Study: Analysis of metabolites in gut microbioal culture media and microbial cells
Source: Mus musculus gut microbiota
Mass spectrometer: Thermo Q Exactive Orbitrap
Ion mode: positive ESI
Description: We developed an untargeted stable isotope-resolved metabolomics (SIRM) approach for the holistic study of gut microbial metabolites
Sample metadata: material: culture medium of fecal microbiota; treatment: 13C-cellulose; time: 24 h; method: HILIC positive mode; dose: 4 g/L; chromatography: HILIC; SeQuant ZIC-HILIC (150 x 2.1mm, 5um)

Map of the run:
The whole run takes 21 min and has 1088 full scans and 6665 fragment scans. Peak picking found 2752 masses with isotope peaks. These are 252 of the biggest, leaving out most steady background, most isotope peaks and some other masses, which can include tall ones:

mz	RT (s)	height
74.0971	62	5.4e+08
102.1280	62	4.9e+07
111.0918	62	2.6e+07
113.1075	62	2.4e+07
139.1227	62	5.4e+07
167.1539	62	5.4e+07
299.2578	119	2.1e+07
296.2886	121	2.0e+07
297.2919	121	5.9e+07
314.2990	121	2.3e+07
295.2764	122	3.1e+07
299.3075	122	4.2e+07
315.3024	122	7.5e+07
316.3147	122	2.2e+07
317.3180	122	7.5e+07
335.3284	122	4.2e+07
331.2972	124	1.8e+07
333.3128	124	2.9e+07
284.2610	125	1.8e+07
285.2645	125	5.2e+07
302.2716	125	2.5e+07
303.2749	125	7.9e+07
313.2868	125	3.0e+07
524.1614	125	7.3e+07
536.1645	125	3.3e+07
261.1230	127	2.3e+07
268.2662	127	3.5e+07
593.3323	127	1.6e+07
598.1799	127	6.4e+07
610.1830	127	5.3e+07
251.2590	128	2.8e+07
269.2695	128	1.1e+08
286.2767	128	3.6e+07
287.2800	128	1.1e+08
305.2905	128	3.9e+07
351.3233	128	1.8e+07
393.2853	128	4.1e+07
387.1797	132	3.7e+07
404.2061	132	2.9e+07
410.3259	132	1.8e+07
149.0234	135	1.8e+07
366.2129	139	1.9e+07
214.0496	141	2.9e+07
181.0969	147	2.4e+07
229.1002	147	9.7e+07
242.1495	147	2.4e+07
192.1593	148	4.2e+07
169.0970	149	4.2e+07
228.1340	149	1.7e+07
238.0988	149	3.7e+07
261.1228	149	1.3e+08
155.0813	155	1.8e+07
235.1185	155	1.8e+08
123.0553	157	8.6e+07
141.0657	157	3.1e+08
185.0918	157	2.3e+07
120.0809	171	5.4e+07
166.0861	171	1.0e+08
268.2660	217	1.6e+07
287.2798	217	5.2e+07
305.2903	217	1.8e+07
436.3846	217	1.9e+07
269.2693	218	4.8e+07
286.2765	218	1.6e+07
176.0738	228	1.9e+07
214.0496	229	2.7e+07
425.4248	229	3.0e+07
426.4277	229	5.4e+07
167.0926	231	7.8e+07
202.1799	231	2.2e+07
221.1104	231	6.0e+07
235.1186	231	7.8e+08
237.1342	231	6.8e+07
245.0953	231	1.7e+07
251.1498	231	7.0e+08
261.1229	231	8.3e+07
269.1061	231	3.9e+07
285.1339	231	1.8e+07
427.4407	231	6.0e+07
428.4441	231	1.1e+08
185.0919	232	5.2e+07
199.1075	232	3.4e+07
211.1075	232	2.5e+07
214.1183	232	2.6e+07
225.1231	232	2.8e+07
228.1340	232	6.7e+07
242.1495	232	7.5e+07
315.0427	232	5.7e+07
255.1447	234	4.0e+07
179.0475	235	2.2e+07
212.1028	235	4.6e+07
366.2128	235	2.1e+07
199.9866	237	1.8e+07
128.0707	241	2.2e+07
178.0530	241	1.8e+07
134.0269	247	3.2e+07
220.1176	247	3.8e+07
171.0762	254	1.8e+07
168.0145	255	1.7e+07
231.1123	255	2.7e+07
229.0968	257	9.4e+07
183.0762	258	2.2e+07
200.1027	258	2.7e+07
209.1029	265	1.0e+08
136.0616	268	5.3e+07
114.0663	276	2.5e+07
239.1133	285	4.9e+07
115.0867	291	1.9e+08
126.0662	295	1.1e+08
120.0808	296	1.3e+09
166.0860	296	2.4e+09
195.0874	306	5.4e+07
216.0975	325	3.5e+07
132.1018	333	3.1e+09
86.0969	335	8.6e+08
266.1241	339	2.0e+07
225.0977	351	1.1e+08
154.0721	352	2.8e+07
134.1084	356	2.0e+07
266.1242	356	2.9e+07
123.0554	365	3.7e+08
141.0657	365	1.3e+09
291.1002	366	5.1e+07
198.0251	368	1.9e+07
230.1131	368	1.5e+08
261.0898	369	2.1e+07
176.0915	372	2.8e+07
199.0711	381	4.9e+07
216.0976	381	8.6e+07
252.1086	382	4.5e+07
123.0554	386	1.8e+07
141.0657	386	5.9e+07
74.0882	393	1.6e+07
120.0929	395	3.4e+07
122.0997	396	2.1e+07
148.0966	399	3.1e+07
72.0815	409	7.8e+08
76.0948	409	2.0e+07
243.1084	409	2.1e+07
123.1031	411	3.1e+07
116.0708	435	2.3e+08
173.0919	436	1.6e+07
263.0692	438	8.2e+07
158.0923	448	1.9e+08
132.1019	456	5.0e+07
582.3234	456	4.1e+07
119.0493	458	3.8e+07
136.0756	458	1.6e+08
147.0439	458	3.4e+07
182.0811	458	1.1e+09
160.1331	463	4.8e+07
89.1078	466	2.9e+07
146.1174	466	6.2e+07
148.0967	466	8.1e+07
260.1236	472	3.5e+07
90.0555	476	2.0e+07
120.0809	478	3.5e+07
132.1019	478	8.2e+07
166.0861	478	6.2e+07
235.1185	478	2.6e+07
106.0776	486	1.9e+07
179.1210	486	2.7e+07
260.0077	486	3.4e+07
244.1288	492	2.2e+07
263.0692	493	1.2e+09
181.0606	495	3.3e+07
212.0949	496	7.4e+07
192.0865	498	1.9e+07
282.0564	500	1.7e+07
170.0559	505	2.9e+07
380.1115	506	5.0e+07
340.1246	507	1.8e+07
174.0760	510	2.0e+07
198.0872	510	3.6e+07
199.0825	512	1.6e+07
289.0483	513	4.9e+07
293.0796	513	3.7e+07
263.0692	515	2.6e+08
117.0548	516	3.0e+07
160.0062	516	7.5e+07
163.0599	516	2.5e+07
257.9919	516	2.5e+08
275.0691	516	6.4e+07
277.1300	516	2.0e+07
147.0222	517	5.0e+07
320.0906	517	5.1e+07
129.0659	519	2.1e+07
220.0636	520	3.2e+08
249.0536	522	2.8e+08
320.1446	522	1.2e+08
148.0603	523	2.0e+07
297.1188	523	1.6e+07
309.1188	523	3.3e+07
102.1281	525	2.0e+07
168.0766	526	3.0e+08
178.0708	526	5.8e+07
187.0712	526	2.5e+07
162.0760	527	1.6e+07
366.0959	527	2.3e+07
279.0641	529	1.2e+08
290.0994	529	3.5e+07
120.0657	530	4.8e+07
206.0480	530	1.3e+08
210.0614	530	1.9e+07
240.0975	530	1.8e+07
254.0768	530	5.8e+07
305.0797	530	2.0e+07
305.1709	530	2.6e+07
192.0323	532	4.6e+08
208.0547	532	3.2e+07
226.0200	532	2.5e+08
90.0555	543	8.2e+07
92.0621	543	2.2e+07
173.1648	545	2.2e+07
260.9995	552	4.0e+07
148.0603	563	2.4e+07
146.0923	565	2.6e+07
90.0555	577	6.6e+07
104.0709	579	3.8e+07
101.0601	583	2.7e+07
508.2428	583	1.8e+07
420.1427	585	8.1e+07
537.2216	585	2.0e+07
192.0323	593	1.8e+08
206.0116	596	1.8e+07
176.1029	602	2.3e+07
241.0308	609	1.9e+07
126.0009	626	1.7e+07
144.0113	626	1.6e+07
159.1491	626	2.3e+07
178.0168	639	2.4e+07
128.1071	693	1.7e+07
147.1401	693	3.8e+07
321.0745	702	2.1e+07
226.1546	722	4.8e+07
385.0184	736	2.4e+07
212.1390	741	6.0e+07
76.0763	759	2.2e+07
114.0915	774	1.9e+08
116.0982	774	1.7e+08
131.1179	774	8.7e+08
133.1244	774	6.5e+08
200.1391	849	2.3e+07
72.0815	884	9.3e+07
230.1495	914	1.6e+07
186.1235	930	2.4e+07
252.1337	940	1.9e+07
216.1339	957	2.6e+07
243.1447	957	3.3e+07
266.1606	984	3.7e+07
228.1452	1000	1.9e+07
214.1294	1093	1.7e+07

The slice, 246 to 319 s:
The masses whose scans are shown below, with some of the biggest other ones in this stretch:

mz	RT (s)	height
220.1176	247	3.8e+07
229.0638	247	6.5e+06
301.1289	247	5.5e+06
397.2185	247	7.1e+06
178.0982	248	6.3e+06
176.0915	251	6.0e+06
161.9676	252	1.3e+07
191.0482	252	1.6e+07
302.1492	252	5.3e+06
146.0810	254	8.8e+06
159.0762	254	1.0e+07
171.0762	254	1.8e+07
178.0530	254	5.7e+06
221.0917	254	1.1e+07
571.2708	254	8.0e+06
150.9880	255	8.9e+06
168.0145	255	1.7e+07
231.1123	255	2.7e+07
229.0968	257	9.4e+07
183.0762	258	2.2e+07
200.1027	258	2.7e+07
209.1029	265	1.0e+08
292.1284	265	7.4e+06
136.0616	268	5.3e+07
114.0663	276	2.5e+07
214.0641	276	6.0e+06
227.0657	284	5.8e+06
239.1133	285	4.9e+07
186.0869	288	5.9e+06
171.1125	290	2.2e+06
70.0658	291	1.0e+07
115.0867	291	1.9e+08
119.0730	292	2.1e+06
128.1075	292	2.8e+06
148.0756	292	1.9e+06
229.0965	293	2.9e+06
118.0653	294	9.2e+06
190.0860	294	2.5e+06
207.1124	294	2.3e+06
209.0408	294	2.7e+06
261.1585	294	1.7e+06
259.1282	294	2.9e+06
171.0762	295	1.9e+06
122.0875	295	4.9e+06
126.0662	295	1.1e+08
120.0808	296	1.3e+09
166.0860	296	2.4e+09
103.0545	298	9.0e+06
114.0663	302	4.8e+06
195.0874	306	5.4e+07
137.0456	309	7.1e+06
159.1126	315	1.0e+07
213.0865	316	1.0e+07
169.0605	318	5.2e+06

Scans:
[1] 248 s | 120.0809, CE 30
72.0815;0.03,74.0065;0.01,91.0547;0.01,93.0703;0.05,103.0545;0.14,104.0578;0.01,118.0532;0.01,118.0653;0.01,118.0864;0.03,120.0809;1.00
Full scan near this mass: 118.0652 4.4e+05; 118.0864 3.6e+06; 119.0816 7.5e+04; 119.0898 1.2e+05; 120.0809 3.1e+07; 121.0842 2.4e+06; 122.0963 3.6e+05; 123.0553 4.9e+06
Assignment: Ion formula C8H10N+; adduct and structure open. Possibly formed in the source.
Assigned peaks: 120.0809 = precursor | 103.0545 = C8H7+ (NH3 lost) | 93.0703 = C7H9+ (HCN lost) | 91.0547 = C7H7+ (CH3N lost)

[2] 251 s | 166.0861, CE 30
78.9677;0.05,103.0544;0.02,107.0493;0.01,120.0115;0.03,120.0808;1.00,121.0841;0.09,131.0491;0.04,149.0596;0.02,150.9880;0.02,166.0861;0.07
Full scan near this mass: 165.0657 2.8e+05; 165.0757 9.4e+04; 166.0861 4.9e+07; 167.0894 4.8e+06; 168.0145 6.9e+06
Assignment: Neutral formula C9H11NO2 ([M+H]+); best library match Phenylalanine, SMILES NC(Cc1ccccc1)C(=O)O.
Assigned peaks: 166.0861 = precursor | 149.0596 = C9H9O2+ (NH3 lost) | 131.0491 = C9H7O+ (H2O + NH3 lost) | 120.0808 = C8H10N+ (CH2O2 lost) | 107.0493 = C7H7O+ (C2H5NO lost) | 103.0544 = C8H7+ (CH5NO2 lost)

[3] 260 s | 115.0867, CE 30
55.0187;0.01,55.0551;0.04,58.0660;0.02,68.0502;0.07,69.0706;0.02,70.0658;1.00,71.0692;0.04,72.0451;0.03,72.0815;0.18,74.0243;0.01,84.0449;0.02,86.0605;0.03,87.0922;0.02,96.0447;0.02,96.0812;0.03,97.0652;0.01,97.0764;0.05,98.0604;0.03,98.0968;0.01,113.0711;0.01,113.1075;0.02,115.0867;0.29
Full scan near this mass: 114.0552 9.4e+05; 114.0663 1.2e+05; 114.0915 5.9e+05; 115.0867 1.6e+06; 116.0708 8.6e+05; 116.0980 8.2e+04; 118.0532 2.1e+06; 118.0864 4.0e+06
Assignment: Ion formula C5H11N2O+; adduct and structure open.
Assigned peaks: 115.0867 = precursor | 97.0764 = C5H9N2+ (H2O lost) | 72.0815 = C4H10N+ (HNCO lost) | 70.0658 = C4H8N+ (CH3NO lost) | 68.0502 = C4H6N+ (CH5NO lost)

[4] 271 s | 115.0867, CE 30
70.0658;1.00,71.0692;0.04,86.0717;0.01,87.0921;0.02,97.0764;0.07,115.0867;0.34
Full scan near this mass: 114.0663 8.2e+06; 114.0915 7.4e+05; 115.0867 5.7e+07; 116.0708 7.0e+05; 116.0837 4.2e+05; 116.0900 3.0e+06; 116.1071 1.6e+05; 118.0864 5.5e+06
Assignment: Ion formula C5H11N2O+; adduct and structure open. Class: Carboxylic acids and derivatives.
Candidates, with the chance of each: 3-aminopiperidin-2-one, NC1CCCNC1=O as [M+H]+, p=15% | Ornithine, NCCCC(N)C(=O)O as [M+H-H2O]+, p=15% | prolinamide, NC(=O)C1CCCN1 as [M+H]+, p=4% | not listed, p=66%
Assigned peaks: 115.0867 = precursor | 97.0764 = C5H9N2+ (H2O lost) | 70.0658 = C4H8N+ (CH3NO lost)

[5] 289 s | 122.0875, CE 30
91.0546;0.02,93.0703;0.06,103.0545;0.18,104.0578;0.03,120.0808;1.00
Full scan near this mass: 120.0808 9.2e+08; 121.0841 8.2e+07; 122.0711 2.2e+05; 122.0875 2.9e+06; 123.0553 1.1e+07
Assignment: Formula: undetermined. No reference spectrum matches.

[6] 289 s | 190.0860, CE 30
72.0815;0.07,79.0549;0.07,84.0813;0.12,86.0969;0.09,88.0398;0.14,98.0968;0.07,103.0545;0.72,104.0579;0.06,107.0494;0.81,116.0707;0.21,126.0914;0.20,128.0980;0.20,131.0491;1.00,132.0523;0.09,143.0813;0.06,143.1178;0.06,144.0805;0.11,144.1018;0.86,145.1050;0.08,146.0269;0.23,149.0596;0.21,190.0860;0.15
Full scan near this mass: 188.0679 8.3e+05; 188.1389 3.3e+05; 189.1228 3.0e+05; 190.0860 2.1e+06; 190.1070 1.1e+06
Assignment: Best ion formula, uncertain: C11H12NO2+.
Assigned peaks: 190.0860 = precursor | 149.0596 = C9H9O2+ (C2H3N lost) | 144.0805 = C10H10N+ (CH2O2 lost) | 131.0491 = C9H7O+ (C2H5NO lost) | 107.0494 = C7H7O+ (C4H5NO lost) | 103.0545 = C8H7+ (C3H5NO2 lost) | 88.0398 = C3H6NO2+ (C8H6 lost) | 79.0549 = C6H7+ (C5H5NO2 lost)

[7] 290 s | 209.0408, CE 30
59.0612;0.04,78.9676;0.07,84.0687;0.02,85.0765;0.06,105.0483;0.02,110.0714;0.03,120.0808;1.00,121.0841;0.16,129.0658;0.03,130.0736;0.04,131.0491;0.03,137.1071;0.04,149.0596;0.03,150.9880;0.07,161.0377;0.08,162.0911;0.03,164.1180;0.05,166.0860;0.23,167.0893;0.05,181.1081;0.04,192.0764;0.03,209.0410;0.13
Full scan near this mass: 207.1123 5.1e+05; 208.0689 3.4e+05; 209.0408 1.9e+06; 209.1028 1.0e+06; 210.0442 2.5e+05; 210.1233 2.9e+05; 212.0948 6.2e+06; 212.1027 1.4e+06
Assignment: Formula: undetermined. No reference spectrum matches.

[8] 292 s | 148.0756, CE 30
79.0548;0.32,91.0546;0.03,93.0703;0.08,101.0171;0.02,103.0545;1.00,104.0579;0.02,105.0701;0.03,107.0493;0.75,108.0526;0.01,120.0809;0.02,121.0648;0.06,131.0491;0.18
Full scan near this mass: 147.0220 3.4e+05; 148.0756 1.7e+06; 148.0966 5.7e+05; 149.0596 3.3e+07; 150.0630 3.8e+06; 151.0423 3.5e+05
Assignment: Ion formula C9H10NO+; adduct and structure open.
Assigned peaks: 131.0491 = C9H7O+ (NH3 lost) | 121.0648 = C8H9O+ (HCN lost) | 107.0493 = C7H7O+ (C2H3N lost) | 103.0545 = C8H7+ (CH3NO lost) | 93.0703 = C7H9+ (C2HNO lost) | 79.0548 = C6H7+ (C3H3NO lost)

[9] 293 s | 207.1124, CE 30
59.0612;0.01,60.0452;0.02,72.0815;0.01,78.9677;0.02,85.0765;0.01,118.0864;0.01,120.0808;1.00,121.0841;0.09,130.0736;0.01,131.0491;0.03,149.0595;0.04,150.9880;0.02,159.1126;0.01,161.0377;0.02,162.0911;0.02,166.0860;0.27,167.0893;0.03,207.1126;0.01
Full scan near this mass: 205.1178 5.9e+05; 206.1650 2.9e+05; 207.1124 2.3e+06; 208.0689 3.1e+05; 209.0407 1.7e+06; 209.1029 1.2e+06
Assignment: Level 3: related to the [M+H]+ ion of Glycyl-L-phenylalanine, NCC(=O)NC(Cc1ccccc1)C(=O)O, with -O (-15.9949 Da). Formula C11H14N2O2, [M+H]+. Most simply one oxygen fewer (a deoxy form), position undetermined. The link is tentative.
Assigned peaks: 207.1126 = precursor | 166.0860 = C9H12NO2+ (C2H3N lost) | 162.0911 = C10H12NO+ (CH3NO lost) | 149.0595 = C9H9O2+ (C2H6N2 lost) | 131.0491 = C9H7O+ (C2H8N2O lost) | 120.0808 = C8H10N+ (C3H5NO2 lost) | 72.0815 = C4H10N+ (C7H5NO2 lost)

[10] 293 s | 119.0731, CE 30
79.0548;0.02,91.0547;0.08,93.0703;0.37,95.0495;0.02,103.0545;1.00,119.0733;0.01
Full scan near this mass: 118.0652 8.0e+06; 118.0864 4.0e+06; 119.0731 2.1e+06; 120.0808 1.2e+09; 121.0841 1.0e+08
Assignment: By mass alone: 103.0545 C8H7+, 91.0547 C7H7+. Formula: undetermined. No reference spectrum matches.

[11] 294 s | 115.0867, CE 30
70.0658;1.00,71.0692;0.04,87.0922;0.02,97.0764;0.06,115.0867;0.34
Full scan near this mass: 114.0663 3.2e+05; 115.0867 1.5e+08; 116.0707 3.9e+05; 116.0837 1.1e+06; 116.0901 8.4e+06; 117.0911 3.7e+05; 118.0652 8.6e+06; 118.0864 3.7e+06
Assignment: Ion formula C5H11N2O+; adduct and structure open.
Candidates, with the chance of each: 3-aminopiperidin-2-one, NC1CCCNC1=O as [M+H]+, p=29% | Ornithine, NCCCC(N)C(=O)O as [M+H-H2O]+, p=16% | prolinamide, NC(=O)C1CCCN1 as [M+H]+, p=4% | not listed, p=51%
Assigned peaks: 115.0867 = precursor | 97.0764 = C5H9N2+ (H2O lost) | 70.0658 = C4H8N+ (CH3NO lost)

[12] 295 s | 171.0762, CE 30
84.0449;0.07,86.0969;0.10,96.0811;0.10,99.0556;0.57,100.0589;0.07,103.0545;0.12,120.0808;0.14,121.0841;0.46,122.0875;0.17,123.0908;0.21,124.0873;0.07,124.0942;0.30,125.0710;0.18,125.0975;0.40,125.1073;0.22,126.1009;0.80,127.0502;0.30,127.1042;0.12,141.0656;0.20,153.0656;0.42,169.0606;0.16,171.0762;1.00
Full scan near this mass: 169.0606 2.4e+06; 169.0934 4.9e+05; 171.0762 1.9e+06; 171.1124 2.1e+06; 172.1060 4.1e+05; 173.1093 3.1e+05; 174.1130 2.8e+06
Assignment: Ion C7H11N2O3+, likely [M+H]+ of C7H10N2O3; structure open. The spectrum may be mixed.

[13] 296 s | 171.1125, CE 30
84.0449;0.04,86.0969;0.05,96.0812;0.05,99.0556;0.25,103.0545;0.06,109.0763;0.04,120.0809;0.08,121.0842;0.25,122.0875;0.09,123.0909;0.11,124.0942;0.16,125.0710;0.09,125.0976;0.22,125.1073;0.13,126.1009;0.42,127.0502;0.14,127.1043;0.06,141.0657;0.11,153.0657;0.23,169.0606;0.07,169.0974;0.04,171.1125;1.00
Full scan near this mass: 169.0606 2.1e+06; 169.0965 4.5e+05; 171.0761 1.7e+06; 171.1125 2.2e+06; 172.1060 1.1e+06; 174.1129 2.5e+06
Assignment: Ion C8H15N2O2+, likely [M+H]+ of C8H14N2O2; structure open.

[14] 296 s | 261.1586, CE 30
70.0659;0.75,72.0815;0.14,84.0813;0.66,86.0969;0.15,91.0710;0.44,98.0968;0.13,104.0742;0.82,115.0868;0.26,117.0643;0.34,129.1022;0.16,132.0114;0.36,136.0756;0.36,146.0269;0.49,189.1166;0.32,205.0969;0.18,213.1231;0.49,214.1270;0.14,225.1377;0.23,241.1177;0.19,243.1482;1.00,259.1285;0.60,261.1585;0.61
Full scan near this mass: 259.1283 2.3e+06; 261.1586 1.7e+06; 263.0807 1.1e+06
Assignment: Losses from the precursor: H2O to 243.1482, 2 H2O to 225.1377, C4H8 to 205.0969. By mass alone: 136.0756 C8H10NO+, 129.1022 C6H13N2O+, 115.0868 C5H11N2O+, 98.0968 C6H12N+, 86.0969 C5H12N+, 84.0813 C5H10N+, 72.0815 C4H10N+, 70.0659 C4H8N+. Commonly read as 136.0756 (tyrosine immonium), 86.0969 (leucine or isoleucine immonium), 84.0813 (lysine or pipecolate immonium), though other structures fit. Formula: undetermined. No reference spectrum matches.

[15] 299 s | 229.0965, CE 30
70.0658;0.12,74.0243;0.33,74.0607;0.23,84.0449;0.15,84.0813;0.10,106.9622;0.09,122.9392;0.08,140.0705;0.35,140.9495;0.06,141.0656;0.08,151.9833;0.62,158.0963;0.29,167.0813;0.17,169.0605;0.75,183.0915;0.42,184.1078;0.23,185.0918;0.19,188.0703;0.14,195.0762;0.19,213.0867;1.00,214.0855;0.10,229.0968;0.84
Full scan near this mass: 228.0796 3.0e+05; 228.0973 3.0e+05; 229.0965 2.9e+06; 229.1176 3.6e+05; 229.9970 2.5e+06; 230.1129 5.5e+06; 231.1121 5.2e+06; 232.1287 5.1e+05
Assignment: Best ion formula, uncertain: C13H13N2O2+. The call may need more than this one scan.

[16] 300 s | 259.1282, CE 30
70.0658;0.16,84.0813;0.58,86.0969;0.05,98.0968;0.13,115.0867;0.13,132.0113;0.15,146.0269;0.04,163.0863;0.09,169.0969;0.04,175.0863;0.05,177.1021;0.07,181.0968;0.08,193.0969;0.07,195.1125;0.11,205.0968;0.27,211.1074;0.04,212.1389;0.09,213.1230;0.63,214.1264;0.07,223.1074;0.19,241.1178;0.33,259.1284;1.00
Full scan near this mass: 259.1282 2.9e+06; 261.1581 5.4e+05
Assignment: Ion C11H19N2O5+, likely [M+H]+ of C11H18N2O5; structure open. Class: Carboxylic acids and derivatives.
Assigned peaks: 259.1284 = precursor | 241.1178 = C11H17N2O4+ (H2O lost) | 223.1074 = C11H15N2O3+ (2 H2O lost) | 213.1230 = C10H17N2O3+ (CH2O2 lost) | 211.1074 = C10H15N2O3+ (CH4O2 lost) | 205.0968 = C11H13N2O2+ (3 H2O lost) | 195.1125 = C10H15N2O2+ (CH2O2 + H2O lost) | 193.0969 = C10H13N2O2+ | 181.0968 = C9H13N2O2+ (C2H6O3 lost) | 177.1021 = C10H13N2O+ | 175.0863 = C10H11N2O+ | 169.0969 = C8H13N2O2+ (C3H6O3 lost) | 163.0863 = C9H11N2O+ | 115.0867 = C5H11N2O+ (C6H8O4 lost) | 98.0968 = C6H12N+ (C5H7NO5 lost) | 86.0969 = C5H12N+ (C6H7NO5 lost) | 84.0813 = C5H10N+ (C6H9NO5 lost) | 70.0658 = C4H8N+ (C7H11NO5 lost)

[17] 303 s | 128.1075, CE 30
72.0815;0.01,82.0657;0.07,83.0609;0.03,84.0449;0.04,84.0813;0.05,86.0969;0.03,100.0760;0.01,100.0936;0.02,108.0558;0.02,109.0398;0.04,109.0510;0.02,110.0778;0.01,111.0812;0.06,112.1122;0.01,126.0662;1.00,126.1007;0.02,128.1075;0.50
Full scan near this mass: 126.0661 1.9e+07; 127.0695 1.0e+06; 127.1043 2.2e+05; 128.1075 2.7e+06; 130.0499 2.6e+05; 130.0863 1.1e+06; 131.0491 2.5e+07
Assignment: Best ion formula, uncertain: C7H14NO+. Some main peaks are unassigned, so the spectrum may be mixed.

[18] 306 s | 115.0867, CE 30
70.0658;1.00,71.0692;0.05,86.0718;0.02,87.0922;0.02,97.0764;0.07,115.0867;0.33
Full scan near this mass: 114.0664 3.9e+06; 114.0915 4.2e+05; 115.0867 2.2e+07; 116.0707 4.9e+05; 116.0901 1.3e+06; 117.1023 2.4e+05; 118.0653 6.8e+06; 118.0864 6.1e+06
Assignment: Ion C5H11N2O+, likely [M+H]+ of C5H10N2O; structure open.
Candidates, with the chance of each: 3-aminopiperidin-2-one, NC1CCCNC1=O as [M+H]+, p=27% | prolinamide, NC(=O)C1CCCN1 as [M+H]+, p=6% | Ornithine, NCCCC(N)C(=O)O as [M+H-H2O]+, p=5% | not listed, p=62%
Assigned peaks: 115.0867 = precursor | 97.0764 = C5H9N2+ (H2O lost) | 70.0658 = C4H8N+ (CH3NO lost)

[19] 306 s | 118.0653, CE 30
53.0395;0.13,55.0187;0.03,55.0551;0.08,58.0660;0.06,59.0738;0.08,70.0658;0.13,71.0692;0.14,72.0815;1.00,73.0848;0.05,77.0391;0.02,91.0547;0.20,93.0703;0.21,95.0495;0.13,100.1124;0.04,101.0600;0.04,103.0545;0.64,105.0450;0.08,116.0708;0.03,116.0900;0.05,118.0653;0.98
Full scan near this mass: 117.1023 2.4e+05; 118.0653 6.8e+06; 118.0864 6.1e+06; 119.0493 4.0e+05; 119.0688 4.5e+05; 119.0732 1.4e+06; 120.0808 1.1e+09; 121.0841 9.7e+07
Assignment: Best ion formula, uncertain: C8H8N+.

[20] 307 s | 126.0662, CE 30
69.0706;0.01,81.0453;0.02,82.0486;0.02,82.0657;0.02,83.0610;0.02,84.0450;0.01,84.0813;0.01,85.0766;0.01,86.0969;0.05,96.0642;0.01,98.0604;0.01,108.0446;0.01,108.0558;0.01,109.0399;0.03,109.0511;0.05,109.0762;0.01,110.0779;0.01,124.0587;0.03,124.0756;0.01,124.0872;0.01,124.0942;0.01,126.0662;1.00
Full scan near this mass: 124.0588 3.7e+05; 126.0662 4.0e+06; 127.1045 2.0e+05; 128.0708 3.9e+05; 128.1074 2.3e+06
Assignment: Ion formula C5H8N3O+; adduct and structure open. This scan alone may not settle the call.

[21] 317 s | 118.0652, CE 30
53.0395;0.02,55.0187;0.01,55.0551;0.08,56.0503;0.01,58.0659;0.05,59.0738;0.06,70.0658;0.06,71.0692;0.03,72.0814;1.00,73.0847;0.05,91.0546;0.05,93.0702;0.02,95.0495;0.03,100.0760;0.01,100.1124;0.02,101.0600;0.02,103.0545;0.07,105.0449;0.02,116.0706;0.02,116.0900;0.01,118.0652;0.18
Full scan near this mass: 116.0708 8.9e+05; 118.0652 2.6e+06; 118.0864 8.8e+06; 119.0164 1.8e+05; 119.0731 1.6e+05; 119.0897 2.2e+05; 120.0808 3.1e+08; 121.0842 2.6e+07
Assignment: Best ion formula, uncertain: C8H8N+. The spectrum may be mixed.

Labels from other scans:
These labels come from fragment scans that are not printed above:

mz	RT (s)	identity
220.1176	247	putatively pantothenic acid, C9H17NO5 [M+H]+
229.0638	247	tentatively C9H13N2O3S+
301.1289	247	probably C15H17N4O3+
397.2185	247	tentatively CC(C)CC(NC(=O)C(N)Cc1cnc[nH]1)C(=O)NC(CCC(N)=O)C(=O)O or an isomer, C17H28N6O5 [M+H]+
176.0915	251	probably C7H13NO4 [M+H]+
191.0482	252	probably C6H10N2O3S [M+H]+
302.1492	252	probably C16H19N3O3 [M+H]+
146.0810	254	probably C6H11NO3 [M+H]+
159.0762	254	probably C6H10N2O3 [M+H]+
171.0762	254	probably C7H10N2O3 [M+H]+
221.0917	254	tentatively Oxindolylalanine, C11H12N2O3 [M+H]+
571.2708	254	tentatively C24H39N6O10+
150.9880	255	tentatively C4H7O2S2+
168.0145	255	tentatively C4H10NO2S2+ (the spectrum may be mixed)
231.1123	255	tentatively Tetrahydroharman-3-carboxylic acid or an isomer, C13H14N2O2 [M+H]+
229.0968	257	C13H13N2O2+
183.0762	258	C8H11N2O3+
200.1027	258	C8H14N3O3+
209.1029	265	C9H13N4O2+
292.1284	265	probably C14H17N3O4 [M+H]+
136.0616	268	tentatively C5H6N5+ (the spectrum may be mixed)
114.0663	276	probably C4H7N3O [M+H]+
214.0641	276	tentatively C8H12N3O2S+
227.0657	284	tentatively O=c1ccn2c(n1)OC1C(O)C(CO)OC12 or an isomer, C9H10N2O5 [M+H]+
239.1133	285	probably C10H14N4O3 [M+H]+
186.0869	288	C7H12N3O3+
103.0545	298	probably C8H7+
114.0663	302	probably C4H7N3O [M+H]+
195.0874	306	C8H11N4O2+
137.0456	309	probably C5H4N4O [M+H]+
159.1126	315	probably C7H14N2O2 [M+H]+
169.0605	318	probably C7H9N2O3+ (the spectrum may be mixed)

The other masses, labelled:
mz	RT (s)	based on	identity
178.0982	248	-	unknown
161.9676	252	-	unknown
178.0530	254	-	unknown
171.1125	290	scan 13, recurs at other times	probably C8H14N2O2 [M+H]+ (perhaps background, or a peak's tail)
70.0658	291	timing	probably an in-source fragment of the molecule that gives 115.0867 (C5H10N2O)
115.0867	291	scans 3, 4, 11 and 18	probably C5H10N2O [M+H]+
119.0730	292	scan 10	unknown
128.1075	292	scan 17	tentatively C7H14NO+ (the spectrum may be mixed)
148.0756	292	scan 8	C9H10NO+
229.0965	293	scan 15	tentatively C13H13N2O2+
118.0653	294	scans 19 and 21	tentatively C8H8N+
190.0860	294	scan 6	tentatively C11H12NO2+
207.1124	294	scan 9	probably C11H14N2O2 [M+H]+
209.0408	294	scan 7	unknown
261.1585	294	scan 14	unknown
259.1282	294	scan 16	probably C11H18N2O5 [M+H]+
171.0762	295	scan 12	probably C7H10N2O3 [M+H]+ (the spectrum may be mixed)
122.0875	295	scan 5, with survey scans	probably an isotope peak of 120.0808
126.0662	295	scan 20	probably C5H8N3O+
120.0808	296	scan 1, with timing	C8H10N+, probably an in-source fragment of the molecule that gives 166.0860 (putatively Phenylalanine)
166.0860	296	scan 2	putatively Phenylalanine, C9H11NO2 [M+H]+
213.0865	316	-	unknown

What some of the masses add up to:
- At 291 s, 2 masses probably come from one molecule, C5H10N2O: 115.0867 [M+H]+ and 70.0658 fragment.
- At 296 s, 2 masses probably come from one molecule, putatively Phenylalanine (C9H11NO2): 166.0860 [M+H]+ and 120.0808 fragment.